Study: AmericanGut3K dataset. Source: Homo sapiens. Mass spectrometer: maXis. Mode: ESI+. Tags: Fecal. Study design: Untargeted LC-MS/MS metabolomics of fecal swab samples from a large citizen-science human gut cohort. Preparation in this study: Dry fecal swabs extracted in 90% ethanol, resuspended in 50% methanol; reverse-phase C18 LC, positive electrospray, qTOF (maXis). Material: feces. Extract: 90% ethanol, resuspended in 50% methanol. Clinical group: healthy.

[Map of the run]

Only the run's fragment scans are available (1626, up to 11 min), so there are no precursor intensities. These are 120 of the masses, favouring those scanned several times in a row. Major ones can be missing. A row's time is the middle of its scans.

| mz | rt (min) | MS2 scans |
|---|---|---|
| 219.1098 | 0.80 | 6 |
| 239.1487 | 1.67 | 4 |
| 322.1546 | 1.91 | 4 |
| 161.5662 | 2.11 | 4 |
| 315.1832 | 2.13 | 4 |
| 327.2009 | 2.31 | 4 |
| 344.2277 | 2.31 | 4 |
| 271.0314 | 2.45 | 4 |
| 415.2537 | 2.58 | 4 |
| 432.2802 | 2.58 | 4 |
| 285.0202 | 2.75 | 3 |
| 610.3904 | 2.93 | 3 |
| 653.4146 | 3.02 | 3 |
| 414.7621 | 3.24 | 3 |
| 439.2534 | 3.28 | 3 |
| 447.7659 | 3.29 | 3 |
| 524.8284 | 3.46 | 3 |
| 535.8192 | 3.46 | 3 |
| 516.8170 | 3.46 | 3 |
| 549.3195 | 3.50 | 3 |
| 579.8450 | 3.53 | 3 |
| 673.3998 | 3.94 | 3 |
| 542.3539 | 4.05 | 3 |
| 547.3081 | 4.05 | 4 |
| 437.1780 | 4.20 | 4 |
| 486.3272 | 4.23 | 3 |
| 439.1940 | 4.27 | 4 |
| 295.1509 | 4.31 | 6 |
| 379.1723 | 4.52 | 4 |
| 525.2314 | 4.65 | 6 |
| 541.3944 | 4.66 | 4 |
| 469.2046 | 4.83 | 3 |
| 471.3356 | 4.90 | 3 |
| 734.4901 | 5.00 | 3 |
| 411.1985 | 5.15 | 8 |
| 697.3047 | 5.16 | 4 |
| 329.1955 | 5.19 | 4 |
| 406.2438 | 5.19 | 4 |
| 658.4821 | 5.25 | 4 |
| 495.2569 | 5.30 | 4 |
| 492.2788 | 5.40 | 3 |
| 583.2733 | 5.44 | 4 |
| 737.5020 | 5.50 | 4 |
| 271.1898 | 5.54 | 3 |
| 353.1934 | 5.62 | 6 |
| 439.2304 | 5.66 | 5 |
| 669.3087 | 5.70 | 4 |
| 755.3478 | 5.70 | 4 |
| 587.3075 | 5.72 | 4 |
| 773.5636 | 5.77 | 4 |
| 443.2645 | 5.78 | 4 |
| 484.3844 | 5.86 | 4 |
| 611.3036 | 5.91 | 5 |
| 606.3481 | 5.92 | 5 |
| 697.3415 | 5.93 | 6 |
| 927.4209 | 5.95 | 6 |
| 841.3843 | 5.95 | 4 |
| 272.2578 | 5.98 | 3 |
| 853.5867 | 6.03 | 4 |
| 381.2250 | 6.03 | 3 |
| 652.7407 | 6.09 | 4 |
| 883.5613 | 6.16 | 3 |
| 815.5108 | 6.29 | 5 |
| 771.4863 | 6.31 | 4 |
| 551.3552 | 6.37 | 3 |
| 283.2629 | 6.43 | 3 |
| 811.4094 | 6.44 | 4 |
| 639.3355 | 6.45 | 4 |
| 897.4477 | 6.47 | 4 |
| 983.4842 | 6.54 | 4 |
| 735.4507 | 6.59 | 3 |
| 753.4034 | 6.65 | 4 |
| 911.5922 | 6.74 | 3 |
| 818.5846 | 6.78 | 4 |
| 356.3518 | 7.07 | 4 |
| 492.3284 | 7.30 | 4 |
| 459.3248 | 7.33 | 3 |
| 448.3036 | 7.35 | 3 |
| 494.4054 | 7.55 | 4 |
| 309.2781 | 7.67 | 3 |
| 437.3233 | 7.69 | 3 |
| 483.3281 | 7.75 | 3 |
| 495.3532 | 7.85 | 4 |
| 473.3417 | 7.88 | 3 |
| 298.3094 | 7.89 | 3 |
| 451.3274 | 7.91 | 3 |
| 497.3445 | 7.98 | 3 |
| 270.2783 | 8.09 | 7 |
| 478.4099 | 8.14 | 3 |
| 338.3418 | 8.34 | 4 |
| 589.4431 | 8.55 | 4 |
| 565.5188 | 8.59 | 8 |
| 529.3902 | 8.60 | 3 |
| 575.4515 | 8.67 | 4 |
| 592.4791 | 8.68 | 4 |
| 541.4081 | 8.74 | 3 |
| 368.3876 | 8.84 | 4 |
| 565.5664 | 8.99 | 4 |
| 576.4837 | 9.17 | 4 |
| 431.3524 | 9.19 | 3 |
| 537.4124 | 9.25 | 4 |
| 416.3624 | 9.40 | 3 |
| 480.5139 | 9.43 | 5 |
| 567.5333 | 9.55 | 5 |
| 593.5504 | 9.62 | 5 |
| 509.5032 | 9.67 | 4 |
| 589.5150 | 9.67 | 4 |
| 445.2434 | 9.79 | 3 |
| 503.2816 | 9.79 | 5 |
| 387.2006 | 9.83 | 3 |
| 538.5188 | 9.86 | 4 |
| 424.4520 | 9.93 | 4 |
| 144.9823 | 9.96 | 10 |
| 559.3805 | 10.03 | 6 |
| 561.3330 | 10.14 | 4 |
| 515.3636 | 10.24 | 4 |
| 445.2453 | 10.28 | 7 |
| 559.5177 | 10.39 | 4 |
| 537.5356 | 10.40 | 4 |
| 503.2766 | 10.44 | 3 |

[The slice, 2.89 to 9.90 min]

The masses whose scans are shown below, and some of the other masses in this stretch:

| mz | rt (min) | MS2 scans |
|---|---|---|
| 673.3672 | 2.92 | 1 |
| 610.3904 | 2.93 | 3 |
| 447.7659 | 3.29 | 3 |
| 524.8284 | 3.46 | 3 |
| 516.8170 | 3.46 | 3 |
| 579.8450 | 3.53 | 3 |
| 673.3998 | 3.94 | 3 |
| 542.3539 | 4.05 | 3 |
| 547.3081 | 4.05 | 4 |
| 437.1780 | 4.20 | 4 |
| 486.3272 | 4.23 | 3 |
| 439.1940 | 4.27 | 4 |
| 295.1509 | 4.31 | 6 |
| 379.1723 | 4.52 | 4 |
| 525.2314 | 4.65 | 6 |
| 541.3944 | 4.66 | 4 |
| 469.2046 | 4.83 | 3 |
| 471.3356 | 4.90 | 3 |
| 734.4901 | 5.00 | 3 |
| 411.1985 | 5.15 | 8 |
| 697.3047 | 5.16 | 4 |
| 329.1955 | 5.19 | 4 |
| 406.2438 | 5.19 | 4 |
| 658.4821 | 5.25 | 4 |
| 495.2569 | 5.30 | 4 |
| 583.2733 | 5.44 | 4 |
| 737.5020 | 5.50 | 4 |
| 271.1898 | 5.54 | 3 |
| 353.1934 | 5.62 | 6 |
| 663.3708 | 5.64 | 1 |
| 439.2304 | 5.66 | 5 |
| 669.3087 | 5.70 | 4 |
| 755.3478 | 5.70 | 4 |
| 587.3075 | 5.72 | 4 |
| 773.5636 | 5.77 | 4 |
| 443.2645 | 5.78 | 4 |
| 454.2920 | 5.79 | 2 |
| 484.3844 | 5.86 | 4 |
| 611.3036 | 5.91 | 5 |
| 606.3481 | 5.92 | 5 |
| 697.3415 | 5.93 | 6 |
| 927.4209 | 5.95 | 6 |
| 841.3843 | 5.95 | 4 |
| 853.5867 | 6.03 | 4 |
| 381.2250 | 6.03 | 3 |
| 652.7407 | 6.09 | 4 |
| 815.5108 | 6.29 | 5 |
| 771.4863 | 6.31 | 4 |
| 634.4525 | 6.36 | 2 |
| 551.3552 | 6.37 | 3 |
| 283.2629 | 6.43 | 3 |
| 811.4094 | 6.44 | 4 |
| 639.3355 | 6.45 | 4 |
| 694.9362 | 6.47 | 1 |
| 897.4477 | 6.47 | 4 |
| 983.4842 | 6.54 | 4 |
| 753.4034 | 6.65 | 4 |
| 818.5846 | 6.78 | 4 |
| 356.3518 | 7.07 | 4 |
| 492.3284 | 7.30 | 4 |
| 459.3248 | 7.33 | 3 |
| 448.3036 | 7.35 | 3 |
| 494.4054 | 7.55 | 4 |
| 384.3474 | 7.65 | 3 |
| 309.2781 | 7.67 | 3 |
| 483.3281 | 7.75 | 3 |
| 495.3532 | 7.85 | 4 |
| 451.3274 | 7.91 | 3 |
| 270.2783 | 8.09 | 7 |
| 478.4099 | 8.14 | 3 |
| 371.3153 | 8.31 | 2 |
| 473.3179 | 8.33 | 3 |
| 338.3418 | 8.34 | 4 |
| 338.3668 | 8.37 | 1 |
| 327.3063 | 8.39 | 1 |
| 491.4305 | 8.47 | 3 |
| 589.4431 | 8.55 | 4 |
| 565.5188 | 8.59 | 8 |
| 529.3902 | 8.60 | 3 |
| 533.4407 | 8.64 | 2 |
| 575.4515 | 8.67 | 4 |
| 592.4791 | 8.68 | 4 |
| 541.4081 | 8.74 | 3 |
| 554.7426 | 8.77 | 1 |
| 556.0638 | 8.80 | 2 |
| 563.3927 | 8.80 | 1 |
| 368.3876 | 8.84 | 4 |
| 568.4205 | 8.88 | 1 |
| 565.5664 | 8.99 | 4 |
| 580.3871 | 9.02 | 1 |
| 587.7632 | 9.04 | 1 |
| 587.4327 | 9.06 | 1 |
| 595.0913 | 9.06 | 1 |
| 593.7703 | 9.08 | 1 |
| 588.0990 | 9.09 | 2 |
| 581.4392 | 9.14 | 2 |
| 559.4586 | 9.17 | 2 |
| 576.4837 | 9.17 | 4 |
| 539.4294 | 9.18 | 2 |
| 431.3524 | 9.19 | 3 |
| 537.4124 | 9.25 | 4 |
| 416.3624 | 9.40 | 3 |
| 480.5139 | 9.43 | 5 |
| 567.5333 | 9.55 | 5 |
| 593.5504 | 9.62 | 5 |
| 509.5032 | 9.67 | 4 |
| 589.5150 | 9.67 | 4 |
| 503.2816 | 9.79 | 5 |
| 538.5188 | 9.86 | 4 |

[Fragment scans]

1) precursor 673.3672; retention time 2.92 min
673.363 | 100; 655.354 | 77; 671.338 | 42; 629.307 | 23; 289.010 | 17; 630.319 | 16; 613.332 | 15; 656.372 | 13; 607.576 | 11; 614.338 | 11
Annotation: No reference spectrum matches. No confident formula. Losses from the precursor: H2O to 655.354.

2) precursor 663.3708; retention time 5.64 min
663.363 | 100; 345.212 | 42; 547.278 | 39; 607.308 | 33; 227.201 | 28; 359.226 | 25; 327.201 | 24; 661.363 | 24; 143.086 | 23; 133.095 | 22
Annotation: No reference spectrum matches. No confident formula. Losses from the precursor: C4H8 to 607.308. Fragments with one fitting formula: 143.086 C11H11+.

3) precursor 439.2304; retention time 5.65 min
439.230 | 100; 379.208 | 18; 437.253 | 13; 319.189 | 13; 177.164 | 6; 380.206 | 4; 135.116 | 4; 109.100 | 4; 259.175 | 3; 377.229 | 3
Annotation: Ion C21H36NaO8+, likely [M+Na]+ of C21H36O8; structure open. Likely class: Carboxylic acids and derivatives.
Assigned peaks: 109.100 C8H13+; 135.116 C10H15+; 177.164 C13H21+; 377.229 C20H34NaO5+; 379.208 C19H32NaO6+; 439.230 C21H36NaO8+ (precursor)

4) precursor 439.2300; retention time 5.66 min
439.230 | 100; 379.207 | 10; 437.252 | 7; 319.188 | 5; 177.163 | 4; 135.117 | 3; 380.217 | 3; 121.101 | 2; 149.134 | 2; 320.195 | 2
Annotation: Ion C21H36NaO8+, likely [M+Na]+ of C21H36O8; structure open. Likely class: Carboxylic acids and derivatives.
Assigned peaks: 121.101 C9H13+; 135.117 C10H15+; 177.163 C13H21+; 379.207 C19H32NaO6+; 439.230 C21H36NaO8+ (precursor)

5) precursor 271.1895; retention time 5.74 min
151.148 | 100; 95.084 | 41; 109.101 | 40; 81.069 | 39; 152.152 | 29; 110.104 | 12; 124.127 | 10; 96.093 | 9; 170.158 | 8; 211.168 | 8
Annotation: Ion C15H27O4+, likely [M+H]+ of C15H26O4; structure open.
Assigned peaks: 81.069 C6H9+; 109.101 C8H13+; 151.148 C11H19+; 211.168 C13H23O2+
Structure candidates for C15H26O4 [M+H]+, most likely first: [(Z)-2-acetyloxyundec-5-enyl] acetate, CCCCCC=CCCC(COC(C)=O)OC(C)=O 8%; CC(=O)OCCC1C(C)(C)CCCC1(C)OC(C)=O 4%; CCCCCC=CCC(CCOC(C)=O)OC(C)=O (in silico) 3%; not listed 85%

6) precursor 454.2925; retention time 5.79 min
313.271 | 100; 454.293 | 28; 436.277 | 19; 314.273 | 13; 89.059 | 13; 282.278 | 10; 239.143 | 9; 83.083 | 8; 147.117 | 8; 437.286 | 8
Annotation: Level 3: LPE 16:0 | C21H44NO7P | [M+H]+.
Assigned peaks: 89.059 C4H9O2+; 147.117 C11H15+; 239.143 C17H19O+; 282.278 C18H36NO+; 454.293 C21H45NO7P+ (precursor)

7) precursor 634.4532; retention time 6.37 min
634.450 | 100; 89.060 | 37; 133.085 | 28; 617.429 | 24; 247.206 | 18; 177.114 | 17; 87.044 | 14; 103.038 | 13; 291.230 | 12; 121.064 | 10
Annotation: The ion is C33H64NO10+.
Assigned peaks: 87.044 C4H7O2+; 89.060 C4H9O2+; 103.038 C4H7O3+; 121.064 C8H9O+; 247.206 C17H27O+; 291.230 C19H31O2+; 634.450 C33H64NO10+ (precursor)

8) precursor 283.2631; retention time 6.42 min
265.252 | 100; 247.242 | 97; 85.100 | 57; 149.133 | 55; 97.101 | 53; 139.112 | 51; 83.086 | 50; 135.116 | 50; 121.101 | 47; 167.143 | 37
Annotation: The ion is C18H35O2+.
Assigned peaks: 83.086 C6H11+; 85.100 C6H13+; 97.101 C7H13+; 121.101 C9H13+; 135.116 C10H15+; 139.112 C9H15O+; 149.133 C11H17+; 167.143 C11H19O+; 247.242 C18H31+; 265.252 C18H33O+

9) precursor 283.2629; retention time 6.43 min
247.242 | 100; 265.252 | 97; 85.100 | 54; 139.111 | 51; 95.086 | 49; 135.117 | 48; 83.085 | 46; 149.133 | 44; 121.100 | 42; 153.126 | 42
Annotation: The ion is C18H35O2+.
Assigned peaks: 83.085 C6H11+; 85.100 C6H13+; 95.086 C7H11+; 121.100 C9H13+; 135.117 C10H15+; 139.111 C9H15O+; 149.133 C11H17+; 247.242 C18H31+; 265.252 C18H33O+

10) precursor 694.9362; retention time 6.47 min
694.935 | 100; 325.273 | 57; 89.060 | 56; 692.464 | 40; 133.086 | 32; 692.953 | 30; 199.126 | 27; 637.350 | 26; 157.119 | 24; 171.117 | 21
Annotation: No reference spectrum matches. No confident formula. Fragments with one fitting formula: 171.117 C13H15+, 89.060 C4H9O2+.

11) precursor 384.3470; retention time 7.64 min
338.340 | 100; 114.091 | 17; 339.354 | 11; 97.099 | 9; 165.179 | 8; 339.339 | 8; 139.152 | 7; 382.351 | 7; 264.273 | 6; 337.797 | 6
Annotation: The ion is C23H46NO3+.
Assigned peaks: 114.091 C6H12NO+; 338.340 C22H44NO+
Structure candidates for C23H45NO3 [M+H]+, most likely first: Serinolamide A, CCCCCCCCCCCCCC=CCCC(=O)N(C)C(CO)COC 7%; 5-(octadecylamino)-5-oxopentanoic acid, CCCCCCCCCCCCCCCCCCNC(=O)CCCC(=O)O 4%; not listed 89%

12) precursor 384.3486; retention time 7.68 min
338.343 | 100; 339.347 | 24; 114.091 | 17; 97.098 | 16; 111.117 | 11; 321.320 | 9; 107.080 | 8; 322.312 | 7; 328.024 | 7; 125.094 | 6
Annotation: The ion is C23H46NO3+.
Assigned peaks: 111.117 C8H15+; 114.091 C6H12NO+; 338.343 C22H44NO+

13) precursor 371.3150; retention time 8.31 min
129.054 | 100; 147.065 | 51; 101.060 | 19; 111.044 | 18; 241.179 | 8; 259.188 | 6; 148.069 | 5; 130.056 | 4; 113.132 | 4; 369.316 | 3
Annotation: Tentative: Di(2-ethylhexyl) adipate (C22H42O4, [M+H]+), CCCCC(CC)COC(=O)CCCCC(=O)OCC(CC)CCCC, or a close isomer. (Fatty Acyls).
Assigned peaks: 101.060 C5H9O2+; 111.044 C6H7O2+; 129.054 C6H9O3+; 147.065 C6H11O4+; 241.179 C14H25O3+

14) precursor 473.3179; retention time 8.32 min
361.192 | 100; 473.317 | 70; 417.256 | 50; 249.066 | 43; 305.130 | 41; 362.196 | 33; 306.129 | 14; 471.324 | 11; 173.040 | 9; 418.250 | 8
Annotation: Ion C29H46O3P+, likely [M+H]+ of C29H45O3P; structure open. Likely class: Benzene and substituted derivatives.
Assigned peaks: 249.066 C13H14O3P+; 305.130 C17H22O3P+; 361.192 C21H30O3P+; 417.256 C25H38O3P+; 473.317 C29H46O3P+ (precursor)
Structure candidates for C29H45O3P [M+H]+, most likely first: CC(C)(C)c1ccc(OP(C)(=O)Oc2ccc(C(C)(C)C)cc2C(C)(C)C)c(C(C)(C)C)c1 25%; bis(2,4-ditert-butylphenyl) methyl phosphite, COP(Oc1ccc(C(C)(C)C)cc1C(C)(C)C)Oc1ccc(C(C)(C)C)cc1C(C)(C)C 14%; Cc1cc(C(C)(C)C)c(OP(O)Oc2ccc(C(C)(C)C)cc2C(C)(C)C)c(C(C)(C)C)c1 11%; not listed 50%

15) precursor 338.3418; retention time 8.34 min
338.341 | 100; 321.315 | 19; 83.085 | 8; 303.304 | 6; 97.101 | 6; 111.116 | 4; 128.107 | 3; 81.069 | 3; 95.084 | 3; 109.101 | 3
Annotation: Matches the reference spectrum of FA 22:1 amide: C22H43NO, ion [M+H]+. Double-bond position and branching are not determined. (fatty acid amide).
Assigned peaks: 81.069 C6H9+; 83.085 C6H11+; 95.084 C7H11+; 97.101 C7H13+; 109.101 C8H13+; 111.116 C8H15+; 128.107 C7H14NO+; 303.304 C22H39+; 321.315 C22H41O+; 338.341 C22H44NO+ (precursor)

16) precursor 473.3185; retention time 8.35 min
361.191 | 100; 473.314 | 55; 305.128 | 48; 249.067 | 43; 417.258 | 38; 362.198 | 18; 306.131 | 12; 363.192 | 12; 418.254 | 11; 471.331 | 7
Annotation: Ion C29H46O3P+, likely [M+H]+ of C29H45O3P; structure open. Likely class: Benzene and substituted derivatives.
Assigned peaks: 249.067 C13H14O3P+; 305.128 C17H22O3P+; 361.191 C21H30O3P+; 362.198 C21H31O3P+•; 473.314 C29H46O3P+ (precursor)
Structure candidates for C29H45O3P [M+H]+, most likely first: CC(C)(C)c1ccc(OP(C)(=O)Oc2ccc(C(C)(C)C)cc2C(C)(C)C)c(C(C)(C)C)c1 25%; bis(2,4-ditert-butylphenyl) methyl phosphite, COP(Oc1ccc(C(C)(C)C)cc1C(C)(C)C)Oc1ccc(C(C)(C)C)cc1C(C)(C)C 14%; Cc1cc(C(C)(C)C)c(OP(O)Oc2ccc(C(C)(C)C)cc2C(C)(C)C)c(C(C)(C)C)c1 11%; not listed 50%

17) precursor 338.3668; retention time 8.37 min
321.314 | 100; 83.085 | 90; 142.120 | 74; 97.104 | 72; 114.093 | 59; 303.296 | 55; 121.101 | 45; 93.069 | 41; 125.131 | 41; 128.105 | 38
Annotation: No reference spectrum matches. No confident formula. Fragments with one fitting formula: 121.101 C9H13+, 93.069 C7H9+, 83.085 C6H11+.

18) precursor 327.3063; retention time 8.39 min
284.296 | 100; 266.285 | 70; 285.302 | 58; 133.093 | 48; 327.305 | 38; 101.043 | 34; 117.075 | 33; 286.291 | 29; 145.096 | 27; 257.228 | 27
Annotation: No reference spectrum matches. No confident formula.

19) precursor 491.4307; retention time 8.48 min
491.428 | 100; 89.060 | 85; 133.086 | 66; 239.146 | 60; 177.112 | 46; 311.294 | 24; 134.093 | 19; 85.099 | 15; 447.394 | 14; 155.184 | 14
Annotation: Ion C28H59O6+, likely [M+H]+ of C28H58O6; structure open. Likely class: Organooxygen compounds.
Structure candidates for C28H58O6 [M+H]+, most likely first: 2-[2-[2-[2-(2-octadecoxyethoxy)ethoxy]ethoxy]ethoxy]ethanol, CCCCCCCCCCCCCCCCCCOCCOCCOCCOCCOCCO 46%; not listed 54%

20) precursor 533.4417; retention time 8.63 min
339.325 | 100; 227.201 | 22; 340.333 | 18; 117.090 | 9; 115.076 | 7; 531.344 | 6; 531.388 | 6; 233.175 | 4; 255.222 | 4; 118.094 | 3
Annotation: Ion C30H61O7+, likely [M+H]+ of C30H60O7; structure open. Likely class: Fatty Acyls.
Assigned peaks: 117.090 C6H13O2+; 227.201 C14H27O2+; 233.175 C12H25O4+; 339.325 C22H43O2+
Structure candidates for C30H60O7 [M+H]+, most likely first: CCCCCCCCCCCCCCCCCCCC(=O)OCCOCCOCCOCCOCCO (in silico) 20%; not listed 80%

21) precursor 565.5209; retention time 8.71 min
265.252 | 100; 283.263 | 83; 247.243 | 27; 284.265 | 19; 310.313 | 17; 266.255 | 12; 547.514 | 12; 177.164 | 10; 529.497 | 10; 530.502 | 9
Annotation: The ion is C36H69O4+.
Assigned peaks: 177.164 C13H21+; 247.243 C18H31+; 265.252 C18H33O+; 283.263 C18H35O2+; 529.497 C36H65O2+

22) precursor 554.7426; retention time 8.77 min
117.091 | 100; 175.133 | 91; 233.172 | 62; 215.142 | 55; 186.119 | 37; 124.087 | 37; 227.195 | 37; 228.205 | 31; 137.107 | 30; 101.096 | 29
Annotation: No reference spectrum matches. No confident formula. Fragments with one fitting formula: 137.107 C8H13N2+, 117.091 C6H13O2+.

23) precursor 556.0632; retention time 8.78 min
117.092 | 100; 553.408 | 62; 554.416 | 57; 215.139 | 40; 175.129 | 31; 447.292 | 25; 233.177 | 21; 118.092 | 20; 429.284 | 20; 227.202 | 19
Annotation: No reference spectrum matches. No confident formula. Fragments with one fitting formula: 117.092 C6H13O2+.

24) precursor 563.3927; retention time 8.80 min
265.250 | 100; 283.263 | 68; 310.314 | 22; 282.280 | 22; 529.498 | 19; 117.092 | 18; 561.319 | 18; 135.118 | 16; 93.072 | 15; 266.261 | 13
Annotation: Tentative composition C33H55O7+. This scan alone may not settle the call.

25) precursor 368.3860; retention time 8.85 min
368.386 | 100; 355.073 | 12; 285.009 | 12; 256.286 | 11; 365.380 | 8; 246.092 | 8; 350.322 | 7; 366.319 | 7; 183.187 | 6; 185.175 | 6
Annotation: Tentative composition C24H50NO+. This scan alone may not settle the call.

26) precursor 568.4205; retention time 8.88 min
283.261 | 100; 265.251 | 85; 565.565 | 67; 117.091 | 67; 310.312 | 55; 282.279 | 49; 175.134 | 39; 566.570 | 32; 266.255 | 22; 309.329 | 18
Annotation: Tentative composition C32H58NO7+. This scan alone may not settle the call.
Assigned peaks: 117.091 C6H13O2+; 175.134 C12H17N+•; 265.251 C18H33O+; 282.279 C18H36NO+; 283.261 C18H35O2+

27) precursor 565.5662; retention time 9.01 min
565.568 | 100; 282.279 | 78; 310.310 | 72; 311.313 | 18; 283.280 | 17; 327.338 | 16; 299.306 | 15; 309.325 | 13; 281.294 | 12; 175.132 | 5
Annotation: [M+H]+ of C36H72N2O2; probably N-[2-(hexadecanoylamino)ethyl]octadecanamide, CCCCCCCCCCCCCCCCCC(=O)NCCNC(=O)CCCCCCCCCCCCCCC or a near isomer. Likely class: Fatty Acyls.
Assigned peaks: 281.294 C18H37N2+; 282.279 C18H36NO+; 299.306 C18H39N2O+; 309.325 C20H41N2+; 310.310 C20H40NO+; 327.338 C20H43N2O+; 565.568 C36H73N2O2+ (precursor)

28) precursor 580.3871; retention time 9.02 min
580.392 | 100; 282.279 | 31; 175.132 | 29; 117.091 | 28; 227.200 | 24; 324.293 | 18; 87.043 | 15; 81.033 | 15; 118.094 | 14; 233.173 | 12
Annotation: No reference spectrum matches. No confident formula. Fragments with one fitting formula: 117.091 C6H13O2+, 87.043 C4H7O2+.

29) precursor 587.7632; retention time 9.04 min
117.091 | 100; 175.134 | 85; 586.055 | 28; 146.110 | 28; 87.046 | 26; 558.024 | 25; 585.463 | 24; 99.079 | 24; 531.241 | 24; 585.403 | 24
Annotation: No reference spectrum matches. No confident formula. Fragments with one fitting formula: 117.091 C6H13O2+.

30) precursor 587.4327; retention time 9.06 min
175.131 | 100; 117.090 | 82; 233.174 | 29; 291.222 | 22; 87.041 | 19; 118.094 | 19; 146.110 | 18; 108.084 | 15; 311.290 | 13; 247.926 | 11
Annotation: Tentative composition C36H59O6+. This scan alone may not settle the call.

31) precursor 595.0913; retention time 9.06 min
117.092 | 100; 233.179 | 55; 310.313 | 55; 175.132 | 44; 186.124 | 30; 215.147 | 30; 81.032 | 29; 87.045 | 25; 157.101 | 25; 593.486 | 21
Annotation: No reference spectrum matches. No confident formula. Fragments with one fitting formula: 157.101 C12H13+, 117.092 C6H13O2+.

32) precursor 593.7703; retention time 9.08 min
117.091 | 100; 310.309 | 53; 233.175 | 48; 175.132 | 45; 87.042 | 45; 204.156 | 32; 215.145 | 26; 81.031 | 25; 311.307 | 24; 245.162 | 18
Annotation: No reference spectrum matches. No confident formula. Fragments with one fitting formula: 117.091 C6H13O2+.

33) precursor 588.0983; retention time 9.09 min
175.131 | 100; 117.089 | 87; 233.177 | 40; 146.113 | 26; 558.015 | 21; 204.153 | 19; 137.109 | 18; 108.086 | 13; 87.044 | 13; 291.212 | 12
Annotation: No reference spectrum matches. No confident formula. Fragments with one fitting formula: 87.044 C4H7O2+.

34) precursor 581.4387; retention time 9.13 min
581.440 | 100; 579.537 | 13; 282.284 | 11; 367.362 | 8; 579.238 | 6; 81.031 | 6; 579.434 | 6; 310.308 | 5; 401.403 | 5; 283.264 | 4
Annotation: Tentative composition C32H62NaO7+. This scan alone may not settle the call.

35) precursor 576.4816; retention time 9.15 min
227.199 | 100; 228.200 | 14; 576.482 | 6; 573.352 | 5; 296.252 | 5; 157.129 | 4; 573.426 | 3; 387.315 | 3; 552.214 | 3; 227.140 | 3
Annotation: Ion C32H66NO7+, likely [M+NH4]+ of C32H62O7; structure open. This scan alone may not settle the call.
Assigned peaks: 227.199 C14H27O2+; 576.482 C32H66NO7+ (precursor)
Structure candidates for C32H62O7 [M+NH4]+, most likely first: CCCCCCCCCCCC(=O)OCCOCCOCCOCCOC(=O)CCCCCCCCCCC 24%; not listed 76%

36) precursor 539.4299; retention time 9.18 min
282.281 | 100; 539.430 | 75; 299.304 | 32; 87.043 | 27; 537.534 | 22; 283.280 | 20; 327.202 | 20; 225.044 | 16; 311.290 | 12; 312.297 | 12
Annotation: Tentative composition C30H60NaO6+. Another ion of the same compound would help confirm this. Much of the strong signal is not assigned to this ion.

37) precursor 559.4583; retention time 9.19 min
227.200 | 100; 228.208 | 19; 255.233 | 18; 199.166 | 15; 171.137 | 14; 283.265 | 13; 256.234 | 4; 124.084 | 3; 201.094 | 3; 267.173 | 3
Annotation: Comes out with scan 35, and the two masses fit one molecule, C32H62O7, as [M+NH4]+ there and [M+H]+ here. That would make the ion C32H63O7+.
Assigned peaks: 171.137 C10H19O2+; 227.200 C14H27O2+

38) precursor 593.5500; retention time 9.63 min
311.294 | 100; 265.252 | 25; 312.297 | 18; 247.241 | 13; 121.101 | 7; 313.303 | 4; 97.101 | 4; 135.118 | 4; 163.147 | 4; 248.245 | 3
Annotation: The ion is C38H73O4+. Likely class: Fatty Acyls.
Assigned peaks: 121.101 C9H13+; 247.241 C18H31+; 265.252 C18H33O+; 311.294 C20H39O2+

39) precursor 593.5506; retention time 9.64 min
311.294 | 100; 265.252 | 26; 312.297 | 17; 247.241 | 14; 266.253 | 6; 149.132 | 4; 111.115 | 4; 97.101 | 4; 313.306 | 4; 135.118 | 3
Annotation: Level 3: related to DG 36:2, with -CO (-27.9949 Da). That gives C38H72O4 ([M+H]+). The scaffold is a hypothesis.
Assigned peaks: 97.101 C7H13+; 135.118 C10H15+; 149.132 C11H17+; 247.241 C18H31+; 265.252 C18H33O+; 311.294 C20H39O2+

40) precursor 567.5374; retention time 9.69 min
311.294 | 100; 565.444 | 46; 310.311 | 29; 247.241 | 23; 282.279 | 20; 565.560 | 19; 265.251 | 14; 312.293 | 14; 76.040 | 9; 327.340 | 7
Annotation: The ion is C36H71O4+. Likely class: Fatty Acyls.
Assigned peaks: 247.241 C18H31+; 265.251 C18H33O+; 311.294 C20H39O2+

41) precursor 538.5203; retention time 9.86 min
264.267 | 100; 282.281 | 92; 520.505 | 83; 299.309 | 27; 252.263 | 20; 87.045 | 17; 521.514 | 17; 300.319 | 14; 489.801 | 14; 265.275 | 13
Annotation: ceramide; Cer 18:1;O2/16:0; C34H67NO3; [M+H]+.
Assigned peaks: 264.267 C18H34N+; 520.505 C34H66NO2+

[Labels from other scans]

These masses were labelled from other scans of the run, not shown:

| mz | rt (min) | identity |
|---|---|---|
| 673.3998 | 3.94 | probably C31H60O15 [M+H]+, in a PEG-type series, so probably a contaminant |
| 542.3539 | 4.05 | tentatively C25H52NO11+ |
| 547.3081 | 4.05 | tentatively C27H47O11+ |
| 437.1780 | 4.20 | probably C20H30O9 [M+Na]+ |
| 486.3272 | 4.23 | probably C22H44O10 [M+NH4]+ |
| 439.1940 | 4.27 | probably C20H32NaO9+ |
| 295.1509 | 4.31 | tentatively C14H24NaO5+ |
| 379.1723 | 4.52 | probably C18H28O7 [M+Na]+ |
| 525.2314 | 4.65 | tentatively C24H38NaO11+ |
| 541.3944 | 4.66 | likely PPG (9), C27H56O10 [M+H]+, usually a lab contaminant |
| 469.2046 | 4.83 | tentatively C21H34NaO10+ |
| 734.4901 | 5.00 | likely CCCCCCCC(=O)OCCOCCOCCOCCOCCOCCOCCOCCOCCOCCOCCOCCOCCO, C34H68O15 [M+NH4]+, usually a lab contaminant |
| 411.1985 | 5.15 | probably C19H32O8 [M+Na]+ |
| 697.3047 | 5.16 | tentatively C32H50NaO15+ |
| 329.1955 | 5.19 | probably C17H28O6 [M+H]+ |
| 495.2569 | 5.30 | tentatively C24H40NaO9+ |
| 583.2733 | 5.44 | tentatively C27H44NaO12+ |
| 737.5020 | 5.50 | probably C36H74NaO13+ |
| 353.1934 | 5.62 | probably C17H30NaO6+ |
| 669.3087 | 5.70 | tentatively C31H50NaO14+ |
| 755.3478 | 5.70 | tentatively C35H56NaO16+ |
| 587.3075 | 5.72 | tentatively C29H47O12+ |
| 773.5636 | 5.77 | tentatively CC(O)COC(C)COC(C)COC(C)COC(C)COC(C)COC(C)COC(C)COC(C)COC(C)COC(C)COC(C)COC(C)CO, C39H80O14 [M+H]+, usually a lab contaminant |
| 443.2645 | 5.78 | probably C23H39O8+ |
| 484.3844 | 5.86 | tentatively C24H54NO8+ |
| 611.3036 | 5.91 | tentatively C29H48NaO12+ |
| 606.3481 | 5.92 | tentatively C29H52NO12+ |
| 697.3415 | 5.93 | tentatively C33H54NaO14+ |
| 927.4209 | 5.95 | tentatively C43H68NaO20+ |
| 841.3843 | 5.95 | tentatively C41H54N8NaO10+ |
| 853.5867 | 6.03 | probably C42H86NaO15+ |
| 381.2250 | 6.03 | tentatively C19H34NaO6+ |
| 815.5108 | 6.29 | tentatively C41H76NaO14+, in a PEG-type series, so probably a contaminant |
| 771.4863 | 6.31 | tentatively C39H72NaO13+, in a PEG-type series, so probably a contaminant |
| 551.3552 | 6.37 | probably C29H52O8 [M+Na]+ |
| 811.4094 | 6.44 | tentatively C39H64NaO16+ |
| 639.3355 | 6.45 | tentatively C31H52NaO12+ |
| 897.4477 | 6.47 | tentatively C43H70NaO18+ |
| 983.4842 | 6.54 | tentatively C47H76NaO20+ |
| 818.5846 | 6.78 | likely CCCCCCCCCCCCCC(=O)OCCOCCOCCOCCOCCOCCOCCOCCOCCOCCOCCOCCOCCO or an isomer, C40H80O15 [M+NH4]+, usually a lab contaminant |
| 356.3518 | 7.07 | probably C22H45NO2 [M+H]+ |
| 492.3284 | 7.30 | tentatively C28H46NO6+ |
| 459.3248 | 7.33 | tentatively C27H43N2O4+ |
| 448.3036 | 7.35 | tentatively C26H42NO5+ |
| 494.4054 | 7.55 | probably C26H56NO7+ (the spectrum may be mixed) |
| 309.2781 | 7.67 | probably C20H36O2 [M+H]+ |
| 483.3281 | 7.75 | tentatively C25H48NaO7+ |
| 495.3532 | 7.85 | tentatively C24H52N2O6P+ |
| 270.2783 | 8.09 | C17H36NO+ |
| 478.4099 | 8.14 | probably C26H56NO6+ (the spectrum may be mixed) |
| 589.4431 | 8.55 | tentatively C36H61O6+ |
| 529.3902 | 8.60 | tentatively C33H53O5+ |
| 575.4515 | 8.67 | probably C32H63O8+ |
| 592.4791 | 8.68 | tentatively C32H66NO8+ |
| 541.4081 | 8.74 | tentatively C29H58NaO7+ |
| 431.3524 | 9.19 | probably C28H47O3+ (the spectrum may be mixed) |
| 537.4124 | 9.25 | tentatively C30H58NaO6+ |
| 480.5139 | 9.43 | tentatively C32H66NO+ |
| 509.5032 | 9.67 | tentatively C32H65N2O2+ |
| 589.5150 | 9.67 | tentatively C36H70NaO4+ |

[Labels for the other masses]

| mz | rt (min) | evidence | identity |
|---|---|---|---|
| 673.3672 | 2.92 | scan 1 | unassigned |
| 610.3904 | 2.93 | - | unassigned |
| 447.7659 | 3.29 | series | likely a PEG-type polymer or detergent, one of a series with steps of C2H4O |
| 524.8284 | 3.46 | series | likely a PEG-type polymer or detergent, one of a series with steps of C2H4O |
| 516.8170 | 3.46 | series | likely a PEG-type polymer or detergent, one of a series with steps of C2H4O |
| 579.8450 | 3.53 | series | likely a PEG-type polymer or detergent, one of a series with steps of C2H4O |
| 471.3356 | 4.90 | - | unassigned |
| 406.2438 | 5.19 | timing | probably [M+NH4]+ of the molecule that gives 411.1985 (C19H32O8) |
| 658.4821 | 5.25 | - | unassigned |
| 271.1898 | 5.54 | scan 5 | probably C15H26O4 [M+H]+ |
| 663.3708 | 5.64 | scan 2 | unassigned |
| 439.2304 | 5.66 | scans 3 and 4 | probably C21H36O8 [M+Na]+ |
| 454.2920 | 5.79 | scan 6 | LPE 16:0, C21H44NO7P [M+H]+ |
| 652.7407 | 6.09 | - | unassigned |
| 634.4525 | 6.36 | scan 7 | C33H64NO10+, in a PEG-type series, so probably a contaminant |
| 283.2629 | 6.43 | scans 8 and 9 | C18H35O2+ |
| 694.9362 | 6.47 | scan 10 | unassigned |
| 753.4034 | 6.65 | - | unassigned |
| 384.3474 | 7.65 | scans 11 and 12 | C23H46NO3+ |
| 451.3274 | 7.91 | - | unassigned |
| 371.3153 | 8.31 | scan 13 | tentatively Di(2-ethylhexyl) adipate or an isomer, C22H42O4 [M+H]+, usually a lab contaminant |
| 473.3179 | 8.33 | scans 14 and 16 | probably C29H45O3P [M+H]+ |
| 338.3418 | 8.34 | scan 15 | putatively FA 22:1 amide, C22H43NO [M+H]+, usually a lab contaminant |
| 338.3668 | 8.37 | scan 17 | unassigned |
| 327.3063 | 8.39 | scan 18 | unassigned |
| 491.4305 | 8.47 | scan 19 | probably C28H58O6 [M+H]+ |
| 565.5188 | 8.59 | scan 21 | C36H69O4+ |
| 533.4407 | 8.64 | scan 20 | probably C30H60O7 [M+H]+ |
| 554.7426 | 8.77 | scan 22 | unassigned |
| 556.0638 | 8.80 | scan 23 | unassigned |
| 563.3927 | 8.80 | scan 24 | tentatively C33H55O7+ |
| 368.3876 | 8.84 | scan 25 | tentatively C24H50NO+ |
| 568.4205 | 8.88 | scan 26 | tentatively C32H58NO7+ |
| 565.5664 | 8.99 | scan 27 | likely N-[2-(hexadecanoylamino)ethyl]octadecanamide or an isomer, C36H72N2O2 [M+H]+, usually a lab contaminant |
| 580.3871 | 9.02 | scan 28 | unassigned |
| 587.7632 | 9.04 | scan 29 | unassigned |
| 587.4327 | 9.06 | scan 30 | tentatively C36H59O6+ |
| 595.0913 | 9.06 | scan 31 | unassigned |
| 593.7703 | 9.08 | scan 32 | unassigned |
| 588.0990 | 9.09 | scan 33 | unassigned |
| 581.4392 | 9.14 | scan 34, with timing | probably [M+Na]+ of the molecule that gives 576.4837 (C32H62O7) |
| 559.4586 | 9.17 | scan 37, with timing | probably [M+H]+ of the molecule that gives 576.4837 (C32H62O7) |
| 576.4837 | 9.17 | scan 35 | probably C32H62O7 [M+NH4]+ |
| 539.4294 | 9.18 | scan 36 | tentatively C30H60NaO6+ (the spectrum may be mixed) |
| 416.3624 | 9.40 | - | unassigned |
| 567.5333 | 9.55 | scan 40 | C36H71O4+ |
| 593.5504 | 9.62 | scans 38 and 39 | probably C38H72O4 [M+H]+ |
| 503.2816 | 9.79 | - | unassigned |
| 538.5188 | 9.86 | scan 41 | Cer 18:1;O2/16:0, C34H67NO3 [M+H]+ |

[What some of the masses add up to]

- At 5.15 min, 2 masses probably come from one molecule, C19H32O8: 411.1985 [M+Na]+ and 406.2438 [M+NH4]+.
- At 9.17 min, 3 masses probably come from one molecule, C32H62O7: 576.4837 [M+NH4]+, 559.4586 [M+H]+ and 581.4392 [M+Na]+.